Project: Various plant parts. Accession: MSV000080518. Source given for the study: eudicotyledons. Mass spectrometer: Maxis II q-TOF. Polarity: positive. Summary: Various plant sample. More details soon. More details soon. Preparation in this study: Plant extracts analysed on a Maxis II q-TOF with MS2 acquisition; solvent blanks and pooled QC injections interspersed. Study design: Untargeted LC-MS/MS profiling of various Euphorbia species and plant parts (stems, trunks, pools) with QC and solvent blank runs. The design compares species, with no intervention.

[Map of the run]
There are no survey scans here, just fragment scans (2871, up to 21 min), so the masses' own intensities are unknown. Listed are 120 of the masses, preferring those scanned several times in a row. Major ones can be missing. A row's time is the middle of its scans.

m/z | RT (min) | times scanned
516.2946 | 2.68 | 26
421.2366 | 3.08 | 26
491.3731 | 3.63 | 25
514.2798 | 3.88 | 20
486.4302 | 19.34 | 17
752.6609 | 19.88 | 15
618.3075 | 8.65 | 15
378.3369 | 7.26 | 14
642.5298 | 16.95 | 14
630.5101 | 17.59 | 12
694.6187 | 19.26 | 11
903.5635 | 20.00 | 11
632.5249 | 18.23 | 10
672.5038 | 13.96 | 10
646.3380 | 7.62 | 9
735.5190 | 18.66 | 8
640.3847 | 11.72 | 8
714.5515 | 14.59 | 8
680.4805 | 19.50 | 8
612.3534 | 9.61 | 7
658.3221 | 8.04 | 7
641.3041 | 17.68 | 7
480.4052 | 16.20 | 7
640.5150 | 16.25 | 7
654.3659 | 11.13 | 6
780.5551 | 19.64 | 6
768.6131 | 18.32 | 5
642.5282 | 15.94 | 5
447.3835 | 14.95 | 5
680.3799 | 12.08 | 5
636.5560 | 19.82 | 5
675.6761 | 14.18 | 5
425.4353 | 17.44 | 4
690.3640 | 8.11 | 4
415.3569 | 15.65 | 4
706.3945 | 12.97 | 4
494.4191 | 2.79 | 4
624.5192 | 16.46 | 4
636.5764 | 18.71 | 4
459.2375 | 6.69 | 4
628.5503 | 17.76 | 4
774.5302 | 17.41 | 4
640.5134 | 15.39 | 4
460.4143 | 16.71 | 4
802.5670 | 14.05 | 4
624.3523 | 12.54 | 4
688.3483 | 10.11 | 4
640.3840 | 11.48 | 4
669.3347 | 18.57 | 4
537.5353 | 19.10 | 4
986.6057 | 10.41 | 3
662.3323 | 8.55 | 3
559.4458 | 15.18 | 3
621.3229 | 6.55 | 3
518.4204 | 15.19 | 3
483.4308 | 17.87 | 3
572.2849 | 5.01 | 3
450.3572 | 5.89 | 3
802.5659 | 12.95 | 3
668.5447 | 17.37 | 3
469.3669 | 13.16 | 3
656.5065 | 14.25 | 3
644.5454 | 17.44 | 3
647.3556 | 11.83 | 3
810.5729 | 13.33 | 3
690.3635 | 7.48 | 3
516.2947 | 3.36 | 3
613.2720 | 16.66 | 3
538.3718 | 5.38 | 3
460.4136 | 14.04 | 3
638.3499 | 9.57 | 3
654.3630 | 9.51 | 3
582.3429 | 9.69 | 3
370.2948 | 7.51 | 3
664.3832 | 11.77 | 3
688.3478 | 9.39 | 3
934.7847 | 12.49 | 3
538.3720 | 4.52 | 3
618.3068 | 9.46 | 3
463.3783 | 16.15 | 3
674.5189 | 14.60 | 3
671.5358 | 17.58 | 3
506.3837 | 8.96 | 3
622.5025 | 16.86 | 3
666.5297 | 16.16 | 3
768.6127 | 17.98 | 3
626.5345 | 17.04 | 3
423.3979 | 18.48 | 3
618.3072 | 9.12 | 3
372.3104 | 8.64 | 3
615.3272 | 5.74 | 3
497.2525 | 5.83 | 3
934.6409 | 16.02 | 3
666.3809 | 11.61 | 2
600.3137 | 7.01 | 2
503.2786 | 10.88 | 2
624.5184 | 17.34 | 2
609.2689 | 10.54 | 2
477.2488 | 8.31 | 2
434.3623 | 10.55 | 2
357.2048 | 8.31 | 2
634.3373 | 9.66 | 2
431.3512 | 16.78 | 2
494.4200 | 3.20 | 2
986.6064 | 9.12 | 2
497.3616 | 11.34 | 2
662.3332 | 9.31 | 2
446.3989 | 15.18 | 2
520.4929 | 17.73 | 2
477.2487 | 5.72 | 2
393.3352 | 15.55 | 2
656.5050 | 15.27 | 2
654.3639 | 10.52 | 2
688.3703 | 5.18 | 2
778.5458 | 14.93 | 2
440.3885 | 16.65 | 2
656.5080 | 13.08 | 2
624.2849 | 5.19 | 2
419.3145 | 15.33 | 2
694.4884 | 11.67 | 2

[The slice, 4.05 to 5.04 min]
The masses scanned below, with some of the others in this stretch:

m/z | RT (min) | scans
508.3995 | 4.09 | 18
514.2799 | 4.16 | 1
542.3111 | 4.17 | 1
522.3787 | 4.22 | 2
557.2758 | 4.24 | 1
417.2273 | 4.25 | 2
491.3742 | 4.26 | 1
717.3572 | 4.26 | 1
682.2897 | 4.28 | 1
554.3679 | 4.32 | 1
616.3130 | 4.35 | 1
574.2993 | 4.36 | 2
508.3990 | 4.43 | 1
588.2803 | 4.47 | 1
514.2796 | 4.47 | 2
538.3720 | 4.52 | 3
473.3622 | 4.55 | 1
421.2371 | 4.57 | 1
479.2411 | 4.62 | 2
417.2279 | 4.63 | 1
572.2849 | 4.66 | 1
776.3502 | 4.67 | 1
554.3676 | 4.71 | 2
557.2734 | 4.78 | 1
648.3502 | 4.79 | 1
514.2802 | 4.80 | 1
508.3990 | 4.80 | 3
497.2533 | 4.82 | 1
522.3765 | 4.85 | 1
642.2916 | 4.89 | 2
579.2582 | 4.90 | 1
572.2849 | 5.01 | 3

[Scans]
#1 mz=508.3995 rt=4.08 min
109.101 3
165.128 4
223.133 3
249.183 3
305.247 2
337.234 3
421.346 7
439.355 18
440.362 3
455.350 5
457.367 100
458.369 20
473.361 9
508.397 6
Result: Ion C30H54NO5+, likely [M+NH4]+ of C30H50O5; structure open.

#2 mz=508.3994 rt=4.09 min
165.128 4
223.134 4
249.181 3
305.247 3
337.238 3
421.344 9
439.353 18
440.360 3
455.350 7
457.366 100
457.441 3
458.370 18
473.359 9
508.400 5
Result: Ion C30H54NO5+, likely [M+NH4]+ of C30H50O5; structure open.

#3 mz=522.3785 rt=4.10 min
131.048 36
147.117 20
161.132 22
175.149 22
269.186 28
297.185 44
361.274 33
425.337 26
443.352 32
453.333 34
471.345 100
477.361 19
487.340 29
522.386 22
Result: Best ion formula, uncertain: C30H52NO6+.

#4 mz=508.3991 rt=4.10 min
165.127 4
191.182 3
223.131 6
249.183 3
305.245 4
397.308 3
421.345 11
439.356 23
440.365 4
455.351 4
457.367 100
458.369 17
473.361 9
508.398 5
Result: Ion C30H54NO5+, likely [M+NH4]+ of C30H50O5; structure open.

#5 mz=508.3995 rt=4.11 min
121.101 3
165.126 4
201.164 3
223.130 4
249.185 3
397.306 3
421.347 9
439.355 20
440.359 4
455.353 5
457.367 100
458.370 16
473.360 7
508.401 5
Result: Ion C30H54NO5+, likely [M+NH4]+ of C30H50O5; structure open.

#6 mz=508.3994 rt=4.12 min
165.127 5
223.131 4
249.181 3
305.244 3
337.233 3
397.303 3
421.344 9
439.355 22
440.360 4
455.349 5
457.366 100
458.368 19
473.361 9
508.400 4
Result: Ion C30H54NO5+, likely [M+NH4]+ of C30H50O5; structure open.

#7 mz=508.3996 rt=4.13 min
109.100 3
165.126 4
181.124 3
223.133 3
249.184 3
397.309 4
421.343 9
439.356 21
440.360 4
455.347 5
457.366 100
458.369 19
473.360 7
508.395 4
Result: Ion C30H54NO5+, likely [M+NH4]+ of C30H50O5; structure open.

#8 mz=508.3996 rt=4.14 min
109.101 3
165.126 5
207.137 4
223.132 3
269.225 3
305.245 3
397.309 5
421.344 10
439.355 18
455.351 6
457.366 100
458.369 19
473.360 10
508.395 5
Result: Ion C30H54NO5+, likely [M+NH4]+ of C30H50O5; structure open.

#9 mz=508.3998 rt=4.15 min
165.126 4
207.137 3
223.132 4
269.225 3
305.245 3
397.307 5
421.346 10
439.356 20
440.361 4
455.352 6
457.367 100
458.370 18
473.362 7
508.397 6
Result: Ion C30H54NO5+, likely [M+NH4]+ of C30H50O5; structure open.

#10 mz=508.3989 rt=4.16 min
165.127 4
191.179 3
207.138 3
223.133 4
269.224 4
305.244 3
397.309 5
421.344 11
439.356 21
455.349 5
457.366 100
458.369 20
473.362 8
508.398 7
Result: Ion C30H54NO5+, likely [M+NH4]+ of C30H50O5; structure open.

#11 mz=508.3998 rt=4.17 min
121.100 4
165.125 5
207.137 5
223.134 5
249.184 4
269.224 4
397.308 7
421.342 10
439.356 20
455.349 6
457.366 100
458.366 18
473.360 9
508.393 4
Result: Ion C30H54NO5+, likely [M+NH4]+ of C30H50O5; structure open.

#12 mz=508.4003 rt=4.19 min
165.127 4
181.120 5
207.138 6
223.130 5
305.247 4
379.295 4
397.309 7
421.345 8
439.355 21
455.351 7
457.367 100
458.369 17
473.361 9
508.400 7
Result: Ion C30H54NO5+, likely [M+NH4]+ of C30H50O5; structure open.

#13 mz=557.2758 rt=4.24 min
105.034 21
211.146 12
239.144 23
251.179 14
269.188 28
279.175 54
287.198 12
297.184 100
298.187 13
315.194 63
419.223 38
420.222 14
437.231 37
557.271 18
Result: Best ion formula, uncertain: C31H41O9+.
Ranked candidates for C31H40O9 [M+H]+:
CC(=O)OC1CC(O)C(C)=CC2C(OC(=O)c3ccccc3)C(C)CC2(OC(C)=O)C(=O)C(C)=CC(O)C1(C)C (0.17)
not listed (0.83)
Peaks:
105.034 = C7H5O+
211.146 = C16H19+
239.144 = C17H19O+
251.179 = C19H23+
269.188 = C19H25O+
279.175 = C20H23O+
287.198 = C19H27O2+
297.184 = C20H25O2+
315.194 = C20H27O3+
437.231 = C27H33O5+ (C4H8O4 lost)
557.271 = C31H41O9+ (precursor)

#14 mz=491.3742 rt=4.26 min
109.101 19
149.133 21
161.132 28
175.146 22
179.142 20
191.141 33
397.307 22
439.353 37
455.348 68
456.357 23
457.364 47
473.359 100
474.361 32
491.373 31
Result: Best ion formula, uncertain: C30H51O5+.
Peaks:
109.101 = C8H13+
161.132 = C12H17+
179.142 = C12H19O+
191.141 = C13H19O+
397.307 = C27H41O2+
455.348 = C30H47O3+ (2 H2O lost)
456.357 = C30H48O3+•
473.359 = C30H49O4+ (H2O lost)
491.373 = C30H51O5+ (precursor)

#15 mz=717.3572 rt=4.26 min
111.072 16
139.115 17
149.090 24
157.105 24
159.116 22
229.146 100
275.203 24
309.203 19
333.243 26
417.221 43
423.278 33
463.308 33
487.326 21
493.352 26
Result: The ion is C37H53N2O12+. This ion alone may not settle the call.
Peaks:
159.116 = C12H15+
229.146 = C15H19NO+•
309.203 = C18H29O4+
417.221 = C19H33N2O8+
423.278 = C27H37NO3+•
463.308 = C30H41NO3+•
487.326 = C26H47O8+
493.352 = C29H49O6+

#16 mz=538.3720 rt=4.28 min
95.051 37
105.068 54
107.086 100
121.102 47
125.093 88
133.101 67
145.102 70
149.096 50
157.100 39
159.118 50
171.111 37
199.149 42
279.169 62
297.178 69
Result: Best ion formula, uncertain: C30H52NO7+. A better scan would help confirm this.

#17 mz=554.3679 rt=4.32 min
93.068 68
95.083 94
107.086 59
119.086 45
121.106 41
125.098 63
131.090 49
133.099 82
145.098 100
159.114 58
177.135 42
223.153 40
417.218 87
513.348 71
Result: Best ion formula, uncertain: C30H52NO8+. Some main peaks are unassigned, so the spectrum may be mixed.

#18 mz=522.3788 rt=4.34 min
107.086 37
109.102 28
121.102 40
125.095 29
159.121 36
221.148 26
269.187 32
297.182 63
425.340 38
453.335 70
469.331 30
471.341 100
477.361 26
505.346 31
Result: The ion is C30H52NO6+. A better scan would help confirm this.

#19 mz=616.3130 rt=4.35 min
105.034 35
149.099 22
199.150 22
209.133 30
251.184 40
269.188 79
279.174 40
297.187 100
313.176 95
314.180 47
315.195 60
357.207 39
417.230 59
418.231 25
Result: Best ion formula, uncertain: C33H46NO10+. A better scan would help confirm this.
Peaks:
209.133 = C16H17+
251.184 = C12H27O5+
269.188 = C19H25O+
279.174 = C20H23O+
315.195 = C20H27O3+
417.230 = C27H31NO3+•

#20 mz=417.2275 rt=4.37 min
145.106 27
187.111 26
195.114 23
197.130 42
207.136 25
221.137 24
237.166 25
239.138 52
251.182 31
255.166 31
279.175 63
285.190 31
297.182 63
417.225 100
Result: Best ion formula, uncertain: C24H33O6+. Some main peaks are unassigned, so the spectrum may be mixed.

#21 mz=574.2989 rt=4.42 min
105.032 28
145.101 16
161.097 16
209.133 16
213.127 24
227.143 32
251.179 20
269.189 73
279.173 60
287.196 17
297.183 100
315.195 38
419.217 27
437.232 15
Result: Ion C31H44NO9+, likely [M+NH4]+ of C31H40O9; structure open.
Ranked candidates for C31H40O9 [M+NH4]+:
CC(=O)OC1CC(O)C(C)=CC2C(OC(=O)c3ccccc3)C(C)CC2(OC(C)=O)C(=O)C(C)=CC(O)C1(C)C (0.22)
not listed (0.78)
Peaks:
105.032 = C7H5O+
145.101 = C11H13+
213.127 = C15H17O+
227.143 = C16H19O+
251.179 = C19H23+
269.189 = C19H25O+
279.173 = C20H23O+
297.183 = C20H25O2+
315.195 = C20H27O3+
437.232 = C27H33O5+ (C4H11NO4 lost)

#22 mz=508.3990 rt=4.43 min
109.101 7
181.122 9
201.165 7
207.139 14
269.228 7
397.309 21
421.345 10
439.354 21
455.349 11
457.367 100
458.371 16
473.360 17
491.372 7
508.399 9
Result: Ion C30H54NO5+, likely [M+NH4]+ of C30H50O5; structure open.

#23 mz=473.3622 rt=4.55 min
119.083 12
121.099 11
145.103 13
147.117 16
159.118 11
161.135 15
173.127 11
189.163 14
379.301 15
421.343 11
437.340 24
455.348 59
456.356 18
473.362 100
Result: The ion is C30H49O4+.

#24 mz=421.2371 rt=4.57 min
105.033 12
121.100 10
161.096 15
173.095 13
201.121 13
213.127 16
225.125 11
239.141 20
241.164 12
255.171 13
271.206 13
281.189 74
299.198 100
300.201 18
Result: Ion C27H33O4+, likely [M+H]+ of C27H32O4; structure open.
Peaks:
105.033 = C7H5O+
161.096 = C11H13O+
173.095 = C12H13O+
213.127 = C15H17O+
225.125 = C16H17O+ (C11H16O3 lost)
239.141 = C17H19O+ (C10H14O3 lost)
271.206 = C19H27O+ (C8H6O3 lost)
281.189 = C20H25O+ (C7H8O3 lost)
299.198 = C20H27O2+ (C7H6O2 lost)

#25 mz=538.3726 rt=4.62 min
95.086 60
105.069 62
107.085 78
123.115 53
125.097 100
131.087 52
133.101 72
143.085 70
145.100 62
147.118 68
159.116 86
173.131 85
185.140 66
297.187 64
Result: Best ion formula, uncertain: C30H52NO7+.
Peaks:
105.069 = C8H9+
107.085 = C8H11+
125.097 = C8H13O+
143.085 = C11H11+
159.116 = C12H15+
173.131 = C13H17+

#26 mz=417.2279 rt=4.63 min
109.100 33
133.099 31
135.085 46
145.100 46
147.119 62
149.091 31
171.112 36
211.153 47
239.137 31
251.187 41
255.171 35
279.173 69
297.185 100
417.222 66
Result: By mass alone: 149.091 C5H13N2O3+, 145.100 C11H13+, 109.100 C8H13+.

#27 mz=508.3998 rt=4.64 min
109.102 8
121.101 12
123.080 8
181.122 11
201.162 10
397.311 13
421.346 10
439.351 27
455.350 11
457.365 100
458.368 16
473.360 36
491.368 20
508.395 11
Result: Ion C30H54NO5+, likely [M+NH4]+ of C30H50O5; structure open.

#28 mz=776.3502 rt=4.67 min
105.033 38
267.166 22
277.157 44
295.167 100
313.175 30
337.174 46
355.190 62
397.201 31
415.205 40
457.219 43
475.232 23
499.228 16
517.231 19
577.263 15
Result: The ion is C39H54NO15+.
Peaks:
105.033 = C7H5O+
277.157 = C20H21O+
295.167 = C20H23O2+
355.190 = C22H27O4+
397.201 = C24H29O5+
415.205 = C31H27O+
457.219 = C26H33O7+
475.232 = C26H35O8+
499.228 = C28H35O8+
517.231 = C27H35NO9+•
577.263 = C30H41O11+ (C9H13NO4 lost)

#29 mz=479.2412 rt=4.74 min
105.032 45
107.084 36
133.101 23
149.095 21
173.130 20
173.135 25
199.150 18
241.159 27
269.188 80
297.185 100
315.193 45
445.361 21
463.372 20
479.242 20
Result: Best ion formula, uncertain: C29H35O6+. Some main peaks are unassigned, so the spectrum may be mixed.

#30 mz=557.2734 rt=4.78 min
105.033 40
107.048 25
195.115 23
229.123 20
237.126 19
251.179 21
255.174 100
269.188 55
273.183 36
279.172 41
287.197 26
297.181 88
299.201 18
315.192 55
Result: Ion C31H41O9+, likely [M+H]+ of C31H40O9; structure open.
Peaks:
105.033 = C7H5O+
107.048 = C7H7O+
195.115 = C15H15+
229.123 = C15H17O2+
237.126 = C17H17O+
251.179 = C19H23+
255.174 = C18H23O+
269.188 = C19H25O+
273.183 = C18H25O2+
279.172 = C20H23O+
299.201 = C20H27O2+

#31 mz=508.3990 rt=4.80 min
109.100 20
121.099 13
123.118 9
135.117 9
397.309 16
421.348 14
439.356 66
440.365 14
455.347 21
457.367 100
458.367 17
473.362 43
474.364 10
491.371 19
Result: Best ion formula, uncertain: C30H54NO5+.

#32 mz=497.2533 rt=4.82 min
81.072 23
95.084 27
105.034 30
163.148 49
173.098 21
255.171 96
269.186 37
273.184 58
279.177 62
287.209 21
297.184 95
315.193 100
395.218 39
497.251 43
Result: Best ion formula, uncertain: C29H37O7+.

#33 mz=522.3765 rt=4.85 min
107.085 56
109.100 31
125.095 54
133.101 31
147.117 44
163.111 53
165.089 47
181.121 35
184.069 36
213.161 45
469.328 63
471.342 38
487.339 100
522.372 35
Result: Best ion formula, uncertain: C30H52NO6+.
Peaks:
107.085 = C8H11+
109.100 = C8H13+
125.095 = C8H13O+
147.117 = C11H15+
163.111 = C11H15O+
165.089 = C10H13O2+
181.121 = C11H17O2+
469.328 = C30H45O4+ (2 H2O + NH3 lost)
487.339 = C30H47O5+ (H2O + NH3 lost)
522.372 = C30H52NO6+ (precursor)

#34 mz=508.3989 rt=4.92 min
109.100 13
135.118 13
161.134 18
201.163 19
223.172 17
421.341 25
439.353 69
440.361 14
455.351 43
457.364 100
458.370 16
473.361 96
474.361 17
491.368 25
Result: Ion C30H54NO5+, likely [M+NH4]+ of C30H50O5; structure open.

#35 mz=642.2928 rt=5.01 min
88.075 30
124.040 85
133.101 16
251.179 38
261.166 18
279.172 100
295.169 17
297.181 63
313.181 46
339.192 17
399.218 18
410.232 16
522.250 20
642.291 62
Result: Tentatively C=C1C(OC(C)=O)CC(OC(=O)c2cccnc2)C(C)(C)C=CC(C)C(=O)C2(OC(C)=O)CC(C)C(OC(C)=O)C2C1OC(C)=O or a related isomer (C34H43NO11, [M+H]+). Likely class: Prenol lipids.
Ranked candidates for C34H43NO11 [M+H]+:
C=C1C(OC(C)=O)CC(OC(=O)c2cccnc2)C(C)(C)C=CC(C)C(=O)C2(OC(C)=O)CC(C)C(OC(C)=O)C2C1OC(C)=O (0.26)
C=C1CC(OC(C)=O)C(OC(=O)c2cccnc2)C(C)(C)C=CC(C)C(=O)C2(OC(C)=O)CC(C)C(OC(C)=O)C2C1OC(C)=O (0.07)
not listed (0.67)
Peaks:
88.075 = C4H10NO+
251.179 = C19H23+
279.172 = C20H23O+
295.169 = C20H23O2+
313.181 = C23H23N+•
339.192 = C22H27O3+
399.218 = C27H29NO2+•
410.232 = C25H32NO4+
522.250 = C30H36NO7+ (C4H8O4 lost)
642.291 = C34H44NO11+ (precursor)

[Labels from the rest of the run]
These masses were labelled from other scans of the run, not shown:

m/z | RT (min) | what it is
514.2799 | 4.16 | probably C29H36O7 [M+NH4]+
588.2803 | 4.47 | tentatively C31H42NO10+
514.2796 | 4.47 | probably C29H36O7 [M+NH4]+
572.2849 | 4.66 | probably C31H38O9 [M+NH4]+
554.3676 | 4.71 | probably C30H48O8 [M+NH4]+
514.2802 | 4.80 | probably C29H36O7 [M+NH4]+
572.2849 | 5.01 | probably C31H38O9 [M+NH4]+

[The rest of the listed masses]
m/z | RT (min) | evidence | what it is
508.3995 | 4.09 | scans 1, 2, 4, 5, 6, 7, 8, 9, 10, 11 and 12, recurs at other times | probably C30H50O5 [M+NH4]+ (perhaps background, or a peak's tail)
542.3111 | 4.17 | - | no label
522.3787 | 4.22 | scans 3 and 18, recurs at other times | tentatively C30H52NO6+ (perhaps background, or a peak's tail)
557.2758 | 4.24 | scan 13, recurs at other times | tentatively C31H41O9+ (perhaps background, or a peak's tail)
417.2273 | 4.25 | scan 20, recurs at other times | tentatively C24H33O6+ (the spectrum may be mixed) (perhaps background, or a peak's tail)
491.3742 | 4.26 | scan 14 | tentatively C30H51O5+
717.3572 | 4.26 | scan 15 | probably C37H53N2O12+
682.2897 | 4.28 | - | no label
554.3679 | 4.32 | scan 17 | tentatively C30H52NO8+ (the spectrum may be mixed)
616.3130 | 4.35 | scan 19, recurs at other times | tentatively C33H46NO10+ (perhaps background, or a peak's tail)
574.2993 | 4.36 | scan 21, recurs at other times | probably C31H40O9 [M+NH4]+ (perhaps background, or a peak's tail)
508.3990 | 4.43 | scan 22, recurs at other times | probably C30H50O5 [M+NH4]+ (perhaps background, or a peak's tail)
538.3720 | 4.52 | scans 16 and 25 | tentatively C30H52NO7+
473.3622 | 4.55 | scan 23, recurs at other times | probably C30H49O4+ (perhaps background, or a peak's tail)
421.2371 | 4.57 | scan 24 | probably C27H32O4 [M+H]+
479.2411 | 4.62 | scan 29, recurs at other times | tentatively C29H35O6+ (the spectrum may be mixed) (perhaps background, or a peak's tail)
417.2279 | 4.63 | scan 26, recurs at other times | no label (perhaps background, or a peak's tail)
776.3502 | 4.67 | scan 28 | C39H54NO15+
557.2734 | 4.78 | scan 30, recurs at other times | probably C31H40O9 [M+H]+ (perhaps background, or a peak's tail)
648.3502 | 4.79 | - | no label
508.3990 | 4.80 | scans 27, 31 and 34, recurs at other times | probably C30H50O5 [M+NH4]+ (perhaps background, or a peak's tail)
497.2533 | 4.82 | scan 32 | tentatively C29H37O7+
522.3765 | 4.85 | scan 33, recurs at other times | tentatively C30H52NO6+ (perhaps background, or a peak's tail)
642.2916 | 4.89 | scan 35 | tentatively C=C1C(OC(C)=O)CC(OC(=O)c2cccnc2)C(C)(C)C=CC(C)C(=O)C2(OC(C)=O)CC(C)C(OC(C)=O)C2C1OC(C)=O or an isomer, C34H43NO11 [M+H]+
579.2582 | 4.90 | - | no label